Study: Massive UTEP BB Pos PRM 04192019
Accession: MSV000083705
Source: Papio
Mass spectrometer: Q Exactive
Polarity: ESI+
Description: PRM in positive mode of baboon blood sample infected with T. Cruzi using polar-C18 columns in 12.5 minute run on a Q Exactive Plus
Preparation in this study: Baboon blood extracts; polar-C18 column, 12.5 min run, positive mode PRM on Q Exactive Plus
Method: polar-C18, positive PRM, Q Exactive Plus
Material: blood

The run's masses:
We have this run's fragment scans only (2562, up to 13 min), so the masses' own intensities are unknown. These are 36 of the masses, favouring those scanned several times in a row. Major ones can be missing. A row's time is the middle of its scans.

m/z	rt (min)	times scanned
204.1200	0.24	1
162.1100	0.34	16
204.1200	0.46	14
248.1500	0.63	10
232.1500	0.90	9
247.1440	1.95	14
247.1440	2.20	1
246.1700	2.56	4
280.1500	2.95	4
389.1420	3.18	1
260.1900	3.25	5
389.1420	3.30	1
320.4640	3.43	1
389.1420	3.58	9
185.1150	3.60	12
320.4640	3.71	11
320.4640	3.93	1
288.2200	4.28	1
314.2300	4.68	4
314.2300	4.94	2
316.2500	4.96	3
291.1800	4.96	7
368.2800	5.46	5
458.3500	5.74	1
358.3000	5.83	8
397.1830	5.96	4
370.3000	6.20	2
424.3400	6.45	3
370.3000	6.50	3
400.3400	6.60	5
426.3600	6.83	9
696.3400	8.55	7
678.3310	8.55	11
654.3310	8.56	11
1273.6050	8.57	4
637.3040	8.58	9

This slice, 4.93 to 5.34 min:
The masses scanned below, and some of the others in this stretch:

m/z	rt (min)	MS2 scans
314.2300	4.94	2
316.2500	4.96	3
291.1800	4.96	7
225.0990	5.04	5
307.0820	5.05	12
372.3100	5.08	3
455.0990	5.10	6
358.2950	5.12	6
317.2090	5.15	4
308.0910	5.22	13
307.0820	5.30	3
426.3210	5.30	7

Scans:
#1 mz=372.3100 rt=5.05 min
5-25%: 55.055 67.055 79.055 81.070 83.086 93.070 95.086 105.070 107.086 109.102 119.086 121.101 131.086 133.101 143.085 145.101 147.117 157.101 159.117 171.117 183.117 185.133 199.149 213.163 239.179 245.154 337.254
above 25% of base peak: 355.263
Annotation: Composition C21H42NO4+; not identified further. A better scan would help confirm this. Much of the strong signal is not assigned to this ion.

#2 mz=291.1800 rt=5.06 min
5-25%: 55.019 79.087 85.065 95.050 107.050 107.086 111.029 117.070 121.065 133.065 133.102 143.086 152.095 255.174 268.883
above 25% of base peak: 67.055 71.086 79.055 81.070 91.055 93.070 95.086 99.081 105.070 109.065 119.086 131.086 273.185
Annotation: Tentative composition C14H27O6+. (p = 0.58).
Annotated peaks: 143.086: C11H11+; 133.102: C10H13+; 133.065: C9H9O+; 131.086: C10H11+; 121.065: C8H9O+; 119.086: C9H11+; 117.070: C9H9+; 111.029: C2H7O5+ (loss of C12H20O); 109.065: C7H9O+; 107.086: C8H11+; 107.050: C7H7O+; 105.070: C8H9+; 99.081: C6H11O+ (loss of C8H16O5); 95.086: C7H11+ (loss of C7H16O6); 95.050: C6H7O+; 93.070: C7H9+; 91.055: C7H7+; 85.065: C5H9O+; 81.070: C6H9+; 79.055: C6H7+; 71.086: C5H11+; 67.055: C5H7+; 55.019: C3H3O+

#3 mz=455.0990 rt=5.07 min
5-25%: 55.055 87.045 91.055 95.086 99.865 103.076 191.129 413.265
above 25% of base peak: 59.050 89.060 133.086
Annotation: Small ions: 95.086 C7H11+, 91.055 C7H7+, 89.060 C4H9O2+, 87.045 C4H7O2+, 59.050 C3H7O+, 55.055 C4H7+. Commonly read as 89.060 (polyethylene glycol unit), though other structures fit. Tentative formulas, best first: C23H19O10+, score 0.30.

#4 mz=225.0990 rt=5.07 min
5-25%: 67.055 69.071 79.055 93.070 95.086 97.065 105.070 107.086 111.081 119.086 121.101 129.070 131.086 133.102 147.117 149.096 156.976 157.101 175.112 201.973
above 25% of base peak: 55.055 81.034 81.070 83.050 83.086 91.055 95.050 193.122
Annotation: Small ions: 133.102 C10H13+, 129.070 C10H9+, 121.101 C9H13+, 119.086 C9H11+, 107.086 C8H11+, 105.070 C8H9+, 95.086 C7H11+, 93.070 C7H9+, 91.055 C7H7+, 83.086 C6H11+, 81.070 C6H9+, 79.055 C6H7+, 69.071 C5H9+, 67.055 C5H7+, 55.055 C4H7+. Commonly read as 91.055 (benzyl or tropylium), though other structures fit.

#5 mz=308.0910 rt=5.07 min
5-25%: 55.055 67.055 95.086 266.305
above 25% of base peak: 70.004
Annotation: Small ions: 95.086 C7H11+, 67.055 C5H7+, 55.055 C4H7+. Tentative formulas, best first: C10H18N3O6S+, score 0.13.

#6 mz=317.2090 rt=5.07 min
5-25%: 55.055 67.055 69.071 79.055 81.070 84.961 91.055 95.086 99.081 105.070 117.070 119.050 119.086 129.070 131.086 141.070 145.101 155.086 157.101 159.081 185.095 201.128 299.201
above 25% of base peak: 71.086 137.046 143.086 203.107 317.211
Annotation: Composition C20H29O3+; not identified further. (p = 1.00).
Annotated peaks: 317.211: precursor; 299.201: C20H27O2+ (loss of H2O); 203.107: C13H15O2+ (loss of C7H14O); 201.128: C14H17O+ (loss of C6H12O2); 185.095: C13H13O+ (loss of C7H16O2); 159.081: C11H11O+ (loss of C9H18O2); 157.101: C12H13+ (loss of C8H16O3); 155.086: C12H11+ (loss of C8H18O3); 145.101: C11H13+ (loss of C9H16O3); 143.086: C11H11+ (loss of C9H18O3); 141.070: C11H9+ (loss of C9H20O3); 131.086: C10H11+ (loss of C10H18O3); 129.070: C10H9+ (loss of C10H20O3); 119.086: C9H11+ (loss of C11H18O3); 119.050: C8H7O+ (loss of C12H22O2); 117.070: C9H9+; 105.070: C8H9+; 99.081: C6H11O+; 95.086: C7H11+; 91.055: C7H7+; 81.070: C6H9+; 79.055: C6H7+; 71.086: C5H11+; 69.071: C5H9+; 67.055: C5H7+; 55.055: C4H7+

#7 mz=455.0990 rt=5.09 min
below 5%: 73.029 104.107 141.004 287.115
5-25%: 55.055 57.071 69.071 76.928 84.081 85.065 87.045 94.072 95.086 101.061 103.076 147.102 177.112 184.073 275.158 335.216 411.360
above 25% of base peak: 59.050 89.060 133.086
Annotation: Small ions: 101.061 C5H9O2+, 95.086 C7H11+, 89.060 C4H9O2+, 87.045 C4H7O2+, 84.081 C5H10N+, 69.071 C5H9+, 59.050 C3H7O+, 57.071 C4H9+, 55.055 C4H7+. Commonly read as 89.060 (polyethylene glycol unit), though other structures fit. Tentative formulas, best first: C23H19O10+, score 0.36.

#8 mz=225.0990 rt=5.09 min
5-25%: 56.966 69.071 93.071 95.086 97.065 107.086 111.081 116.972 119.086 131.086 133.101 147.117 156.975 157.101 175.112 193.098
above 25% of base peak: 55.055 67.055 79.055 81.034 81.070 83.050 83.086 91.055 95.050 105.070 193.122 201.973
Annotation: Small ions: 133.101 C10H13+, 119.086 C9H11+, 107.086 C8H11+, 105.070 C8H9+, 95.086 C7H11+, 93.071 C7H9+, 91.055 C7H7+, 83.086 C6H11+, 81.070 C6H9+, 79.055 C6H7+, 69.071 C5H9+, 67.055 C5H7+, 55.055 C4H7+. Commonly read as 91.055 (benzyl or tropylium), though other structures fit.

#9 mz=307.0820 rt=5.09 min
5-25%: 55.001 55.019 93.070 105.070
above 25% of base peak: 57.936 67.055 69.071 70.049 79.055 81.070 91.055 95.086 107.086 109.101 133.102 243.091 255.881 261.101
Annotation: Tentative composition C16H11N4O3+. This spectrum alone may not be enough to confirm it.

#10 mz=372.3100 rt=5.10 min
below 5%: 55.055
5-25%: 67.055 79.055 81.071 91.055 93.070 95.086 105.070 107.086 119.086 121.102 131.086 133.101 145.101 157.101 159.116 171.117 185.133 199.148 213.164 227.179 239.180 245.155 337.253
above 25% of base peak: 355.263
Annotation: Composition C21H42NO4+; not identified further. A better scan would help confirm this. Much of the strong signal is not assigned to this ion.

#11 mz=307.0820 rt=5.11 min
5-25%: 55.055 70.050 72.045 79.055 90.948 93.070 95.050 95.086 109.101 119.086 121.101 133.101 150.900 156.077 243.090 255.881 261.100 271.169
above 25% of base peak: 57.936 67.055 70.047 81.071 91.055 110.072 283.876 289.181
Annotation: Small ions: 133.101 C10H13+, 121.101 C9H13+, 119.086 C9H11+, 109.101 C8H13+, 95.086 C7H11+, 93.070 C7H9+, 91.055 C7H7+, 81.071 C6H9+, 79.055 C6H7+, 72.045 C3H6NO+, 67.055 C5H7+, 55.055 C4H7+. Commonly read as 91.055 (benzyl or tropylium), though other structures fit.

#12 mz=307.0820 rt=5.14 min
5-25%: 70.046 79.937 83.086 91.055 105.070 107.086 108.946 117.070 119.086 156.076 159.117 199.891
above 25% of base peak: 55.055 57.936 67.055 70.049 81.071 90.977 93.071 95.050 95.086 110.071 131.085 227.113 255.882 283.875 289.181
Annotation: Tentative composition C15H15O7+. This spectrum alone may not be enough to confirm it. (p = 0.58).
Annotated peaks: 131.085: C10H11+ (loss of C5H4O7); 119.086: C9H11+ (loss of C6H4O7); 117.070: C9H9+ (loss of C6H6O7); 107.086: C8H11+ (loss of C7H4O7); 105.070: C8H9+; 95.086: C7H11+; 95.050: C6H7O+; 93.071: C7H9+; 91.055: C7H7+; 81.071: C6H9+; 67.055: C5H7+; 55.055: C4H7+

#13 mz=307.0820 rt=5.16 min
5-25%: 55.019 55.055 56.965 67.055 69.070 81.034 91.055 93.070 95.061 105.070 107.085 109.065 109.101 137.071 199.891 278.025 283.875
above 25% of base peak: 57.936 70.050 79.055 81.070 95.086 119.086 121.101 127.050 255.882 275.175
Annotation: Tentative composition C16H11N4O3+. This spectrum alone may not be enough to confirm it.

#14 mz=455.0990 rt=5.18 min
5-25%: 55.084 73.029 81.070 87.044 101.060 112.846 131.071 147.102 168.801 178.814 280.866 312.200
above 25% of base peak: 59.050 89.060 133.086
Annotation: Small ions: 89.060 C4H9O2+, 87.044 C4H7O2+, 81.070 C6H9+, 73.029 C3H5O2+, 59.050 C3H7O+. Commonly read as 89.060 (polyethylene glycol unit), though other structures fit. Tentative formulas, best first: C23H19O10+, score 0.28.

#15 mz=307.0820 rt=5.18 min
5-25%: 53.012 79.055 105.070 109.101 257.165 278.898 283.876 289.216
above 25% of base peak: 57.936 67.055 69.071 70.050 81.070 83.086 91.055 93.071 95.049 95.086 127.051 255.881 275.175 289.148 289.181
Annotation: Tentative composition C16H11N4O3+. This spectrum alone may not be enough to confirm it.

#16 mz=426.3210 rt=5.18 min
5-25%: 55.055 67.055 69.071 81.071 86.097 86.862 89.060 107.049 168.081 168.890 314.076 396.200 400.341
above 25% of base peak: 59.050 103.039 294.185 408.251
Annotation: Tentative composition C24H44NO5+. A better scan would help confirm this. (p = 0.73).
Possible structures for C24H40O5 [M+NH4]+ (probability): cholic acid, CC(CCC(=O)O)C1CCC2C3C(O)CC4CC(O)CCC4(C)C3CC(O)C12C 21%; not listed 79%
Annotated peaks: 168.081: C12H10N+; 107.049: C7H7O+; 103.039: C4H7O3+; 86.097: C5H12N+; 81.071: C6H9+; 69.071: C5H9+; 67.055: C5H7+; 59.050: C3H7O+; 55.055: C4H7+

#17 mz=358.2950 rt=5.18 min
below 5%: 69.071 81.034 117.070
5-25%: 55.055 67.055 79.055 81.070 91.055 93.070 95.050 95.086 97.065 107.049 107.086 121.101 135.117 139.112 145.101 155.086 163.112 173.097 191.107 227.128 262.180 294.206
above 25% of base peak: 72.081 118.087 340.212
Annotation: Composition C20H40NO4+; not identified further. A better scan would help confirm this. (p = 0.90).
Annotated peaks: 191.107: C12H15O2+; 173.097: C12H13O+; 163.112: C11H15O+; 155.086: C12H11+; 145.101: C11H13+; 139.112: C9H15O+; 135.117: C10H15+; 121.101: C9H13+; 118.087: C5H12NO2+; 117.070: C9H9+; 107.086: C8H11+; 107.049: C7H7O+; 97.065: C6H9O+; 95.086: C7H11+; 95.050: C6H7O+; 93.070: C7H9+; 91.055: C7H7+; 81.070: C6H9+; 81.034: C5H5O+; 79.055: C6H7+; 72.081: C4H10N+; 69.071: C5H9+; 67.055: C5H7+; 55.055: C4H7+

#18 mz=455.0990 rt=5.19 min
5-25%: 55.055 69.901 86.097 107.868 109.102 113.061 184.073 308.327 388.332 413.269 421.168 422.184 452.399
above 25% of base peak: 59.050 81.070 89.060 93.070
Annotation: Small ions: 113.061 C6H9O2+, 109.102 C8H13+, 93.070 C7H9+, 89.060 C4H9O2+, 86.097 C5H12N+, 81.070 C6H9+, 59.050 C3H7O+, 55.055 C4H7+. Commonly read as 89.060 (polyethylene glycol unit), though other structures fit.

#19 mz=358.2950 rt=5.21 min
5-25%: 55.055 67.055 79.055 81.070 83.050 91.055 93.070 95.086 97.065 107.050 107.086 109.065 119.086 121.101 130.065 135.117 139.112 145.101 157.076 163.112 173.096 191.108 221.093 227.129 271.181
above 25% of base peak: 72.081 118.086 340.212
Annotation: Composition C20H40NO4+; not identified further. A better scan would help confirm this. (p = 0.91).
Annotated peaks: 191.108: C12H15O2+; 173.096: C12H13O+; 163.112: C11H15O+; 145.101: C11H13+; 139.112: C9H15O+; 135.117: C10H15+; 130.065: C9H8N+; 121.101: C9H13+; 119.086: C9H11+; 118.086: C5H12NO2+; 109.065: C7H9O+; 107.086: C8H11+; 107.050: C7H7O+; 97.065: C6H9O+; 95.086: C7H11+; 93.070: C7H9+; 91.055: C7H7+; 83.050: C5H7O+; 81.070: C6H9+; 79.055: C6H7+; 72.081: C4H10N+; 67.055: C5H7+; 55.055: C4H7+

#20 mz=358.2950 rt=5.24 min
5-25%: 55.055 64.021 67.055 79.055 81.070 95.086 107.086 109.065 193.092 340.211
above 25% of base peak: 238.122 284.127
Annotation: Composition C20H40NO4+; not identified further. A better scan would help confirm this. Much of the strong signal is not assigned to this ion.

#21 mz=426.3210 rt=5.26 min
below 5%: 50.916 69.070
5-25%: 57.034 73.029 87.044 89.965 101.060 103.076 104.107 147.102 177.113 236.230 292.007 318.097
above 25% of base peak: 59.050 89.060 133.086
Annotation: Tentative composition C24H44NO5+. (p = 0.70).
Annotated peaks: 147.102: C7H15O3+; 104.107: C5H14NO+; 103.076: C5H11O2+; 101.060: C5H9O2+; 87.044: C4H7O2+; 73.029: C3H5O2+; 69.070: C5H9+; 59.050: C3H7O+; 57.034: C3H5O+

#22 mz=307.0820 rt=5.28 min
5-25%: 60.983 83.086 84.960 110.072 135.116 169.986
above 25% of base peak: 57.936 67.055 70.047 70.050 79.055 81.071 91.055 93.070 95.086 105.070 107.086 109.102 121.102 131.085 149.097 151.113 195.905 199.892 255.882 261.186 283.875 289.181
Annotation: Small ions: 121.102 C9H13+, 109.102 C8H13+, 107.086 C8H11+, 105.070 C8H9+, 95.086 C7H11+, 93.070 C7H9+, 91.055 C7H7+, 83.086 C6H11+, 81.071 C6H9+, 79.055 C6H7+, 67.055 C5H7+. Commonly read as 91.055 (benzyl or tropylium), though other structures fit.

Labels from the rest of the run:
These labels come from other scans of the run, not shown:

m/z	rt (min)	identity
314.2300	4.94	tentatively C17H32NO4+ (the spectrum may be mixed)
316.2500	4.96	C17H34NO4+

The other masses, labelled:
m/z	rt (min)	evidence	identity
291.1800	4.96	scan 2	tentatively C14H27O6+
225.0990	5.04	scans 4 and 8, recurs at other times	not assigned (perhaps background, or a peak's tail)
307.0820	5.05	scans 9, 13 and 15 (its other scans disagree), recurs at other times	tentatively C16H11N4O3+ (perhaps background, or a peak's tail)
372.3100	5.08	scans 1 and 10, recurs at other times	probably C21H42NO4+ (the spectrum may be mixed) (perhaps background, or a peak's tail)
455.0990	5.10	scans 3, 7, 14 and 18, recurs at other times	not assigned (perhaps background, or a peak's tail)
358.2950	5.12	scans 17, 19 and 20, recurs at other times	probably C20H40NO4+ (perhaps background, or a peak's tail)
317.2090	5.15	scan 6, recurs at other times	C20H29O3+ (perhaps background, or a peak's tail)
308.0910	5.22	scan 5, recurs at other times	not assigned (perhaps background, or a peak's tail)
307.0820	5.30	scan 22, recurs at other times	not assigned (perhaps background, or a peak's tail)
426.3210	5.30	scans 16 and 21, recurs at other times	tentatively C24H44NO5+ (perhaps background, or a peak's tail)